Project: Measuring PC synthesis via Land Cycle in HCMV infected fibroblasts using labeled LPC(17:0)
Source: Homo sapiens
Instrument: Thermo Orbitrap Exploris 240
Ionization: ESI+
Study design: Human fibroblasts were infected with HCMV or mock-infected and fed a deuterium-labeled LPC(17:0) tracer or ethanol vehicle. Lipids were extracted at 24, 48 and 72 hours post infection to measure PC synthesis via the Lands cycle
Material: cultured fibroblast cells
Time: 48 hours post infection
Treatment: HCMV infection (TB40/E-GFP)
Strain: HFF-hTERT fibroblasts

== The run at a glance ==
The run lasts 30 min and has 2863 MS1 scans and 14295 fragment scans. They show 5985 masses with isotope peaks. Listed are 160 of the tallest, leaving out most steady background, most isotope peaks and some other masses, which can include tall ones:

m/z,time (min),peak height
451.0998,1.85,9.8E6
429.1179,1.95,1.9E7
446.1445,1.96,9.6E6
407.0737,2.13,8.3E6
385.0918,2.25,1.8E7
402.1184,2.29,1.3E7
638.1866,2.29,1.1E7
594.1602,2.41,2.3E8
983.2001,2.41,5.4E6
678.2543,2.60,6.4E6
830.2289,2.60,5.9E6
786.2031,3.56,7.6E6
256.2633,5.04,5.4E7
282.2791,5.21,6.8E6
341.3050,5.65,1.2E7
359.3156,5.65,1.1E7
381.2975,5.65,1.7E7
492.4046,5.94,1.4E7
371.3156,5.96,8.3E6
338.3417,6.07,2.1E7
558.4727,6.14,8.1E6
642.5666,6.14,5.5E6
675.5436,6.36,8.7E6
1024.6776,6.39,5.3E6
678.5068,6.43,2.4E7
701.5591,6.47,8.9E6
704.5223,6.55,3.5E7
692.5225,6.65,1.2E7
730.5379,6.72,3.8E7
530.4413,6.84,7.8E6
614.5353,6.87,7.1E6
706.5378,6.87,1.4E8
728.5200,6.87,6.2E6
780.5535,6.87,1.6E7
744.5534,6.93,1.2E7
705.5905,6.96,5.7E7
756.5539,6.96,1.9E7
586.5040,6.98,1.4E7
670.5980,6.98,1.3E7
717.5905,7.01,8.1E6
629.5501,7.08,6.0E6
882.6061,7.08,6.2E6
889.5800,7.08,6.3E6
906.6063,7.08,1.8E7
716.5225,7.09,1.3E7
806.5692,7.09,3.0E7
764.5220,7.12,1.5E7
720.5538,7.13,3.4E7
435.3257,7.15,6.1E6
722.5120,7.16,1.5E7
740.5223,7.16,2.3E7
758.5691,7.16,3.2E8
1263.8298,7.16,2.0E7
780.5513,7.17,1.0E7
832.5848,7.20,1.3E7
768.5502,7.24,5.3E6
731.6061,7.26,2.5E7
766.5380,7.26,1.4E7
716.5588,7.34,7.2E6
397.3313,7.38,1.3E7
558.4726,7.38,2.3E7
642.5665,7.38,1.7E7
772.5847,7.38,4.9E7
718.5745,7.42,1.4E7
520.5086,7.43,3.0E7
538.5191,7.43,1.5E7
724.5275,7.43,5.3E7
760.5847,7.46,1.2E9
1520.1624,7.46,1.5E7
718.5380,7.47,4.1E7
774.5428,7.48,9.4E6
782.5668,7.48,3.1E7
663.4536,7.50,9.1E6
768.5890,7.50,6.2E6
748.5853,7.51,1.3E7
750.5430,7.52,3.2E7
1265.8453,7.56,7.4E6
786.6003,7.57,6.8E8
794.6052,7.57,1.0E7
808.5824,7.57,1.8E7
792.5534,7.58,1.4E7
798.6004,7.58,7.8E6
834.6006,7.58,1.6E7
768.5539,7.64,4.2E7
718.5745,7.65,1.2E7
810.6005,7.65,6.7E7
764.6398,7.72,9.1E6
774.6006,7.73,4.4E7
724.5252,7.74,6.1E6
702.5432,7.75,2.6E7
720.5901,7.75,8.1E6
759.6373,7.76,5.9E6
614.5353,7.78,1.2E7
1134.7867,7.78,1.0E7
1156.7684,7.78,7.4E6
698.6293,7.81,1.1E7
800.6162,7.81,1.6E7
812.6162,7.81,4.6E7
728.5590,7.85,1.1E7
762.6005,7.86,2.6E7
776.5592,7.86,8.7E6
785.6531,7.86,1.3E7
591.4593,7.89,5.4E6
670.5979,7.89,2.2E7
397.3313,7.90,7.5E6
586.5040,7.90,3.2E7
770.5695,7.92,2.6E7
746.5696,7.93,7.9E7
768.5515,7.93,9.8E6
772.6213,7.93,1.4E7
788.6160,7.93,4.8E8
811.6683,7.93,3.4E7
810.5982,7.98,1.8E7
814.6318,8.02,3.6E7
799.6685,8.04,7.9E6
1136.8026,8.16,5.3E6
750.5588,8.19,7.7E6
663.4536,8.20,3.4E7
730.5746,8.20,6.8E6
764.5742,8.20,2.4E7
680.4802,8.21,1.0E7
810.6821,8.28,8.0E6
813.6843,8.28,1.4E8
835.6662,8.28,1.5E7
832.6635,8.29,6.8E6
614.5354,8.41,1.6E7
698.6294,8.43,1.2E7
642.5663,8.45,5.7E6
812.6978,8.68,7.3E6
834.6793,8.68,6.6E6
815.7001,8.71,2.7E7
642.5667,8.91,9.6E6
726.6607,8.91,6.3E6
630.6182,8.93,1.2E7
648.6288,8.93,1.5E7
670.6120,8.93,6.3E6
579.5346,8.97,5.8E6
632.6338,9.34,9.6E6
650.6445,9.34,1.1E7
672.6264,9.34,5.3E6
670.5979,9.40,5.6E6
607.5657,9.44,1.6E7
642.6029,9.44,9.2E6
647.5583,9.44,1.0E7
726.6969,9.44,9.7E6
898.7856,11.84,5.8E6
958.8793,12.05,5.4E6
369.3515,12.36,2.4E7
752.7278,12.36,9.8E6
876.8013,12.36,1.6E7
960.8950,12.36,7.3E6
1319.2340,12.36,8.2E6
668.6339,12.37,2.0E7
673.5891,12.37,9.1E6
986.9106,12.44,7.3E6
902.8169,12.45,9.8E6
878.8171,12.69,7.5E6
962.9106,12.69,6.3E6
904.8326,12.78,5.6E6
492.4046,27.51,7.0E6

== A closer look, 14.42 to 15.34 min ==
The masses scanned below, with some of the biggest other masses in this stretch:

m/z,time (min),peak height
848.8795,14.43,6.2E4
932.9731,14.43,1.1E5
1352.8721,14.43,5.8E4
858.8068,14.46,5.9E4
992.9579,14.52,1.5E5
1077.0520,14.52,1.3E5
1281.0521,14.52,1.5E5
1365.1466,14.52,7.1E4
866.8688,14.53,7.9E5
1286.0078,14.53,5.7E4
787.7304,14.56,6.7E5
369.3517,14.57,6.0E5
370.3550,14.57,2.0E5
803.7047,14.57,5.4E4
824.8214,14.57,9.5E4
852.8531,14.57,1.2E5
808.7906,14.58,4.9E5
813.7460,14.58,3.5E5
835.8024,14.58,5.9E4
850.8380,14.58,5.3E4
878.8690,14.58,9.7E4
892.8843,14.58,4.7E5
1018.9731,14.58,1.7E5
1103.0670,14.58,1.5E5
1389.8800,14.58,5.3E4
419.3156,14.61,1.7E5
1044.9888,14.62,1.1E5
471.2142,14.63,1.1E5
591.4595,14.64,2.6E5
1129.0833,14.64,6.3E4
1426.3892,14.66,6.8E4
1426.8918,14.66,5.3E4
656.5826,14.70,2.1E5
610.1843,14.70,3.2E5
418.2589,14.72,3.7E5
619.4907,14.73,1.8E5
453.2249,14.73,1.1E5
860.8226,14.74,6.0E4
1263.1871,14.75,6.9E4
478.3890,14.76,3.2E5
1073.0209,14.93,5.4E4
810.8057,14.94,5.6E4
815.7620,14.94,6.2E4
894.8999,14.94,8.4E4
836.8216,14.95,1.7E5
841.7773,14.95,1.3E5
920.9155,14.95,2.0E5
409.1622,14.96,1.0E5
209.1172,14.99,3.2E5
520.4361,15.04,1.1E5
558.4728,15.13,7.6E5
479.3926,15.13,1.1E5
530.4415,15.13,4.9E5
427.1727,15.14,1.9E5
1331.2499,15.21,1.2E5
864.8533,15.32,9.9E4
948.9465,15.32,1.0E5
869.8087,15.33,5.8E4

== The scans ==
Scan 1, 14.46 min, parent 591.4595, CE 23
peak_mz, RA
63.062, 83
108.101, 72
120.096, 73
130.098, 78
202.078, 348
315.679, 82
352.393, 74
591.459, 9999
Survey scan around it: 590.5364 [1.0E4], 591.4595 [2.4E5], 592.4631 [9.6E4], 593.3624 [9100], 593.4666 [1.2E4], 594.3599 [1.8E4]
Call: Ion formula probably C34H64NaO6+. This scan alone may not settle the call.

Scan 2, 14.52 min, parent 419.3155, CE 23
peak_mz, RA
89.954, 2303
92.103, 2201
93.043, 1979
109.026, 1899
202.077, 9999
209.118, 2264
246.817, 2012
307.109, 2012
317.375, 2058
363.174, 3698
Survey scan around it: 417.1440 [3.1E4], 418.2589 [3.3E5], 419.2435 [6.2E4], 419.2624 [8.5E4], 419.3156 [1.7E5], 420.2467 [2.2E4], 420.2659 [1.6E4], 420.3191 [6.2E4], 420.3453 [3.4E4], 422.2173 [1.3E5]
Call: Ion formula probably C26H43O4+.

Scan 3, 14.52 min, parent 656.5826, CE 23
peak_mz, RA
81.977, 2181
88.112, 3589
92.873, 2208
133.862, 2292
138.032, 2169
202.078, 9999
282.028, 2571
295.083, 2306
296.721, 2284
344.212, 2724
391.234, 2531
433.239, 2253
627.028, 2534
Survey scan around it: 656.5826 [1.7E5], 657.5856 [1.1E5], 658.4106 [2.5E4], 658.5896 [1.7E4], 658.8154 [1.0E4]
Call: Ion formula probably C39H78NO6+. This scan alone may not settle the call.

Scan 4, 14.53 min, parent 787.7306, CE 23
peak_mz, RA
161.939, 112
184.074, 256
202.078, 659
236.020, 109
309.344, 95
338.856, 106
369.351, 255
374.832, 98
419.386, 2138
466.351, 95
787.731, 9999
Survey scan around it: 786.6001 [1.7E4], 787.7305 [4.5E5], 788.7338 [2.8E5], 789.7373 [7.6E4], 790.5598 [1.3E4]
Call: [M+Na]+ of C53H96O2; a weak lead is CCCCCCCCCCCCCCCCCCCCCCCCCC(=O)OC1CCC2(C)C(=CCC3C2CCC2(C)C(C(C)CCCC(C)C)CCC32)C1 or something close to it.
Peaks:
369.351 C27H45+
419.386 C26H52NaO2+
787.731 C53H96NaO2+ precursor

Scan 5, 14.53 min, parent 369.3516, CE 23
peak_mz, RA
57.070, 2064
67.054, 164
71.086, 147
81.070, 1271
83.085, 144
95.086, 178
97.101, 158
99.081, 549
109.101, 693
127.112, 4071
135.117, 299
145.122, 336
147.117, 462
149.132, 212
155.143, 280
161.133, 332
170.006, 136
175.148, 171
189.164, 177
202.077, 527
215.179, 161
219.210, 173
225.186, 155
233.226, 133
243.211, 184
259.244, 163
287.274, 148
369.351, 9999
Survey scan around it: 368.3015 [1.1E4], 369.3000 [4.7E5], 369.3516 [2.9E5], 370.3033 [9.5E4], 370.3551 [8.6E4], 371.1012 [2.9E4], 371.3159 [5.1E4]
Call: The ion is C27H45+. This scan alone may not settle the call. The spectrum may be mixed.

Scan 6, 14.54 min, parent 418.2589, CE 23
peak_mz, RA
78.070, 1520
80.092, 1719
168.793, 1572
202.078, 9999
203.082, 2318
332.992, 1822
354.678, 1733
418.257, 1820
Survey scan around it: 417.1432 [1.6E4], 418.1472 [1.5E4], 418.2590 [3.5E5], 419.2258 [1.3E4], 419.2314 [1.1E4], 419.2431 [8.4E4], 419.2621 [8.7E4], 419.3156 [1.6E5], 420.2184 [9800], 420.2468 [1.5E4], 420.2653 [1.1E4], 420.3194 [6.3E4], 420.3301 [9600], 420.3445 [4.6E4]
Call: Ion formula probably C24H36NO5+. This ion alone may not settle the call.

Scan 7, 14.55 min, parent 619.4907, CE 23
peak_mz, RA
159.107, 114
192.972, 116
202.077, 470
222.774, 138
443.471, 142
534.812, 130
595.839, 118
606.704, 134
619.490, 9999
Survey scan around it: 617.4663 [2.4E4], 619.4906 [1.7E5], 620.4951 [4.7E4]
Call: Ion formula probably C36H68NaO6+. This ion alone may not settle the call.

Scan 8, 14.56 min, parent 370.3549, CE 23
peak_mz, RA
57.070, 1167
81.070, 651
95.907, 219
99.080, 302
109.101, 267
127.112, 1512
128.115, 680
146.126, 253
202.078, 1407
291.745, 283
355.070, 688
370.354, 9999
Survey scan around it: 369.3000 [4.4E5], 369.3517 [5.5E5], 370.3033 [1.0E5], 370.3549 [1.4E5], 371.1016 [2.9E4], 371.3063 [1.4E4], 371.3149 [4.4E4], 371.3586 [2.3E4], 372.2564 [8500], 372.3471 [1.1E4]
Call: The ion is C27H45+. The selected precursor is its M+1 isotope peak.

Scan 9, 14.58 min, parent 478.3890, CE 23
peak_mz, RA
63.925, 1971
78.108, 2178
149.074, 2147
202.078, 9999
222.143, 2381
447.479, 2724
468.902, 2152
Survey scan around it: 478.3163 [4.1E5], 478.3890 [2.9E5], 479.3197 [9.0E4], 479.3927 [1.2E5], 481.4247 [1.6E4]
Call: Ion formula probably C29H52NO4+. Much of the strong signal is not assigned to this ion. The spectrum may be mixed.

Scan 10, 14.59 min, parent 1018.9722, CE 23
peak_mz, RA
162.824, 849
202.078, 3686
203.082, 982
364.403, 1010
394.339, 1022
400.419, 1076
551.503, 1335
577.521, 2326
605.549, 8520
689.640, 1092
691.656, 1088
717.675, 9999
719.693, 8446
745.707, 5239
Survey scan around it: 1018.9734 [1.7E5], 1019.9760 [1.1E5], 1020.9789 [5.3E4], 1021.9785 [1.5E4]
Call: triacylglycerol; TG 62:1; C65H124O6; [M+NH4]+. Sum composition; the individual chains are not resolved.
Peaks:
605.549 C39H73O4+
717.675 C47H89O4+
745.707 C49H93O4+

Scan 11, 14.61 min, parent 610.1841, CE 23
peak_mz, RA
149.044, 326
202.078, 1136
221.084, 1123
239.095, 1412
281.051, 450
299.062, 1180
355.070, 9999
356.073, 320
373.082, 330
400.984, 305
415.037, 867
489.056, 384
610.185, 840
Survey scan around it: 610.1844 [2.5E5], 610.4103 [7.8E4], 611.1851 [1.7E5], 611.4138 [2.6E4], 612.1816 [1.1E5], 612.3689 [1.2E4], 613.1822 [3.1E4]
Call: Reads as siloxane background ion.

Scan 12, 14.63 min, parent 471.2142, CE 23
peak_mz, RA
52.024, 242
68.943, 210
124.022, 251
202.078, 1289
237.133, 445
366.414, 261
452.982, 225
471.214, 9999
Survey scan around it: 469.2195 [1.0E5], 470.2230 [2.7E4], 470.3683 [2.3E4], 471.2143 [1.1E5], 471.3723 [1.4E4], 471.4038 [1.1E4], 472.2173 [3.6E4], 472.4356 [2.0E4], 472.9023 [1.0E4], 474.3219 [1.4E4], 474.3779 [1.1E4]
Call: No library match. Ranked ion formulas (unconfirmed): C23H36O8P+, score 0.32.

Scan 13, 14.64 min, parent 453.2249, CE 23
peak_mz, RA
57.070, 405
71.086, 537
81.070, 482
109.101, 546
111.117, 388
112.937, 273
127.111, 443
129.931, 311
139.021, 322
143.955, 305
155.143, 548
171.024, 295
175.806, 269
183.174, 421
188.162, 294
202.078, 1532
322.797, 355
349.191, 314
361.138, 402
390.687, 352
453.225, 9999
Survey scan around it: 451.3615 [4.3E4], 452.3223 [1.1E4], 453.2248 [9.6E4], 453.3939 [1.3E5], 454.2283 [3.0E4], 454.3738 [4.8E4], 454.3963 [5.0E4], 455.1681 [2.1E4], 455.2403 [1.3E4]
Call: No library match. No formula scored well. The spectrum may be mixed.

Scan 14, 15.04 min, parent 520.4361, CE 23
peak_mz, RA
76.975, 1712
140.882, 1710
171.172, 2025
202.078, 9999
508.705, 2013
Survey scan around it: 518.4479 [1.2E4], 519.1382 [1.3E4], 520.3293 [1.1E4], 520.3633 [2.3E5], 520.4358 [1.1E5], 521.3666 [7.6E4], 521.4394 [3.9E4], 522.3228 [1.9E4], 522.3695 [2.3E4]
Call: Ion formula probably C32H58NO4+. The spectrum may be mixed.

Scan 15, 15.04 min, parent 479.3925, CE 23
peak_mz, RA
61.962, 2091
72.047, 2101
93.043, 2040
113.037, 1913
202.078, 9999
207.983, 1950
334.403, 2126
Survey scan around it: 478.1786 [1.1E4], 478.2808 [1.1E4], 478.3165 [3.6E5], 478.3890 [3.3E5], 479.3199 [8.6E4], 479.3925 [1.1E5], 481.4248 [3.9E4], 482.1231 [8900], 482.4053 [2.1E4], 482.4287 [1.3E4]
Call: Ion formula probably C29H52NO4+. The selected precursor is its M+1 isotope peak.

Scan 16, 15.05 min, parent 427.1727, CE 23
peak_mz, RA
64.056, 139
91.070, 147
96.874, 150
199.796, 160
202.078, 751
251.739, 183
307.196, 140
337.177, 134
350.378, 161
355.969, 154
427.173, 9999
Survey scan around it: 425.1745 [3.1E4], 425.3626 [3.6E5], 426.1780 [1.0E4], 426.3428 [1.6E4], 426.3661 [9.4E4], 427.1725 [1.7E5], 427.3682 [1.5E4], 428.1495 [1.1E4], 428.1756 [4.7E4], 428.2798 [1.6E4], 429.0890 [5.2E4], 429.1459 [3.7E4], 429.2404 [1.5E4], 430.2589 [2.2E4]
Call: Ion formula probably C22H28NaO7+. This scan alone may not settle the call.

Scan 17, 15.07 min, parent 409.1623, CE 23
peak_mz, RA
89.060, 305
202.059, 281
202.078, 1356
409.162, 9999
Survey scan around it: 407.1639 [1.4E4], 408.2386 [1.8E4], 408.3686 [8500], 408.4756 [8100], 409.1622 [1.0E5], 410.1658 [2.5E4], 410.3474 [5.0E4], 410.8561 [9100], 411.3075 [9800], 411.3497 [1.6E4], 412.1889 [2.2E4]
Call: Ion formula probably C22H26NaO6+. This ion alone may not settle the call.
Peaks:
202.078 C16H10+•
409.162 C22H26NaO6+ precursor

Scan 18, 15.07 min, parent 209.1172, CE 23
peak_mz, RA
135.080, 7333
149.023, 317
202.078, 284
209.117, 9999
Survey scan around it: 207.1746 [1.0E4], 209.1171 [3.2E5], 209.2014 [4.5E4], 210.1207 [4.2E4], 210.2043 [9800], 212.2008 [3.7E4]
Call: Ion C12H17O3+, likely [M+H]+ of C12H16O3; structure open.
Peaks:
135.080 C9H11O+ (loss of C3H6O2)
209.117 C12H17O3+ precursor

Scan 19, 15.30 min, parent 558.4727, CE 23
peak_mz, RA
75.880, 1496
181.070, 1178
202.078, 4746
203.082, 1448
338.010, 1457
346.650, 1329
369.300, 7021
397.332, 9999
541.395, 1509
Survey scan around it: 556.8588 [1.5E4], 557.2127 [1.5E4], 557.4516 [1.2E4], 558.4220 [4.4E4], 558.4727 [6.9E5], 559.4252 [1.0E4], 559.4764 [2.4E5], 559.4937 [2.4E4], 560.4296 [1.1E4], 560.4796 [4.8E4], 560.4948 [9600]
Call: Ion C32H64NO6+, likely [M+NH4]+ of C32H60O6; structure open.
Peaks:
181.070 C6H13O6+
369.300 C22H41O4+ (loss of C10H23NO2)
397.332 C24H45O4+ (loss of C8H19NO2)
Possible structures for C32H60O6 [M+NH4]+ (probability):
0.08 2,2-bis(octanoyloxymethyl)butyl decanoate, CCCCCCCCCC(=O)OCC(CC)(COC(=O)CCCCCCC)COC(=O)CCCCCCC
0.92 not listed

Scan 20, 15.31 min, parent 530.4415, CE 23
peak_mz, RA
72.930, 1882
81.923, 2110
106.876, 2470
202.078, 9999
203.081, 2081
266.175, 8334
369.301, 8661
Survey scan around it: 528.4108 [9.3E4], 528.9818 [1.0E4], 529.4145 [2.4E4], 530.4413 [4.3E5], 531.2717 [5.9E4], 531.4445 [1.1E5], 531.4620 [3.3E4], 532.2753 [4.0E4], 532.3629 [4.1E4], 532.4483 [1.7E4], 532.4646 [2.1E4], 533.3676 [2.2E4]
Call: Ion formula probably C30H60NO6+.

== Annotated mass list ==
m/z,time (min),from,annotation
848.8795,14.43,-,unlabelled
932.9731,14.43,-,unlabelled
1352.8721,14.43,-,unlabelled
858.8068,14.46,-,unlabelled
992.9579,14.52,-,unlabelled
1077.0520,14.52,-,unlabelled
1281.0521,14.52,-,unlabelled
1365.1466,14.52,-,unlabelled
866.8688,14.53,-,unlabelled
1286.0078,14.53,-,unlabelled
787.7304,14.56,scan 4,"tentatively CCCCCCCCCCCCCCCCCCCCCCCCCC(=O)OC1CCC2(C)C(=CCC3C2CCC2(C)C(C(C)CCCC(C)C)CCC32)C1 or an isomer, C53H96O2 [M+Na]+"
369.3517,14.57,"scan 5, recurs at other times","probably C27H45+ (the spectrum may be mixed) (perhaps background, or a peak's tail)"
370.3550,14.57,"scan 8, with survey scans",probably an isotope peak of 369.3517
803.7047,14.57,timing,probably [M+K]+ of the molecule that gives 787.7304 (C53H96O2)
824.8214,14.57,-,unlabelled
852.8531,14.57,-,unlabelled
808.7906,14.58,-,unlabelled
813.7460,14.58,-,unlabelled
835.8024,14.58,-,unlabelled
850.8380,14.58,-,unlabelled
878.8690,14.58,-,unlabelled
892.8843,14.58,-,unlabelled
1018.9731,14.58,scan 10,"TG 62:1, C65H124O6 [M+NH4]+"
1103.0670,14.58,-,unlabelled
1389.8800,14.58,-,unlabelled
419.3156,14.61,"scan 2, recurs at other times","tentatively C26H43O4+ (perhaps background, or a peak's tail)"
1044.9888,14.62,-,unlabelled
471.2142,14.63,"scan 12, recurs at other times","unlabelled (perhaps background, or a peak's tail)"
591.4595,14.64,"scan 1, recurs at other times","tentatively C34H64NaO6+ (perhaps background, or a peak's tail)"
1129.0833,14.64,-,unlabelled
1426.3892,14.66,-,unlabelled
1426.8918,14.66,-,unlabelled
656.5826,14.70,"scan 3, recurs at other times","tentatively C39H78NO6+ (perhaps background, or a peak's tail)"
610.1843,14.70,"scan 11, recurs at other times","probably a siloxane background ion (perhaps background, or a peak's tail)"
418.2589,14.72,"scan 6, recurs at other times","tentatively C24H36NO5+ (perhaps background, or a peak's tail)"
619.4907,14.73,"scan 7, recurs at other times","tentatively C36H68NaO6+ (perhaps background, or a peak's tail)"
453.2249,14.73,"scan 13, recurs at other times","unlabelled (perhaps background, or a peak's tail)"
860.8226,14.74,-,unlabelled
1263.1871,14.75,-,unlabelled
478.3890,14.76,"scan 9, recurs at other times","tentatively C29H52NO4+ (the spectrum may be mixed) (perhaps background, or a peak's tail)"
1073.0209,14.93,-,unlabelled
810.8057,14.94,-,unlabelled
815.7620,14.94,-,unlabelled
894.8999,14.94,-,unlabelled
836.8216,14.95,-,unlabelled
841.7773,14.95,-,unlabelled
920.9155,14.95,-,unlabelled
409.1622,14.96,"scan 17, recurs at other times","tentatively C22H26NaO6+ (perhaps background, or a peak's tail)"
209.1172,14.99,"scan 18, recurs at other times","probably C12H16O3 [M+H]+ (perhaps background, or a peak's tail)"
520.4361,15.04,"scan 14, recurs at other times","tentatively C32H58NO4+ (the spectrum may be mixed) (perhaps background, or a peak's tail)"
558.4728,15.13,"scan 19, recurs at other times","probably C32H60O6 [M+NH4]+ (perhaps background, or a peak's tail)"
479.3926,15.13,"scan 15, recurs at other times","perhaps an isotope peak of C29H52NO4+ (perhaps background, or a peak's tail)"
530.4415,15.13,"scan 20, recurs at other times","tentatively C30H60NO6+ (perhaps background, or a peak's tail)"
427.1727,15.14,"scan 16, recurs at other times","tentatively C22H28NaO7+ (perhaps background, or a peak's tail)"
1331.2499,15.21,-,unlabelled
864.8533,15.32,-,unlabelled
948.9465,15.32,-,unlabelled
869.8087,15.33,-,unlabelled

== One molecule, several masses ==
- At 14.56 min, 2 masses probably come from one molecule, tentatively CCCCCCCCCCCCCCCCCCCCCCCCCC(=O)OC1CCC2(C)C(=CCC3C2CCC2(C)C(C(C)CCCC(C)C)CCC32)C1 or an isomer (C53H96O2): 787.7304 [M+Na]+ and 803.7047 [M+K]+.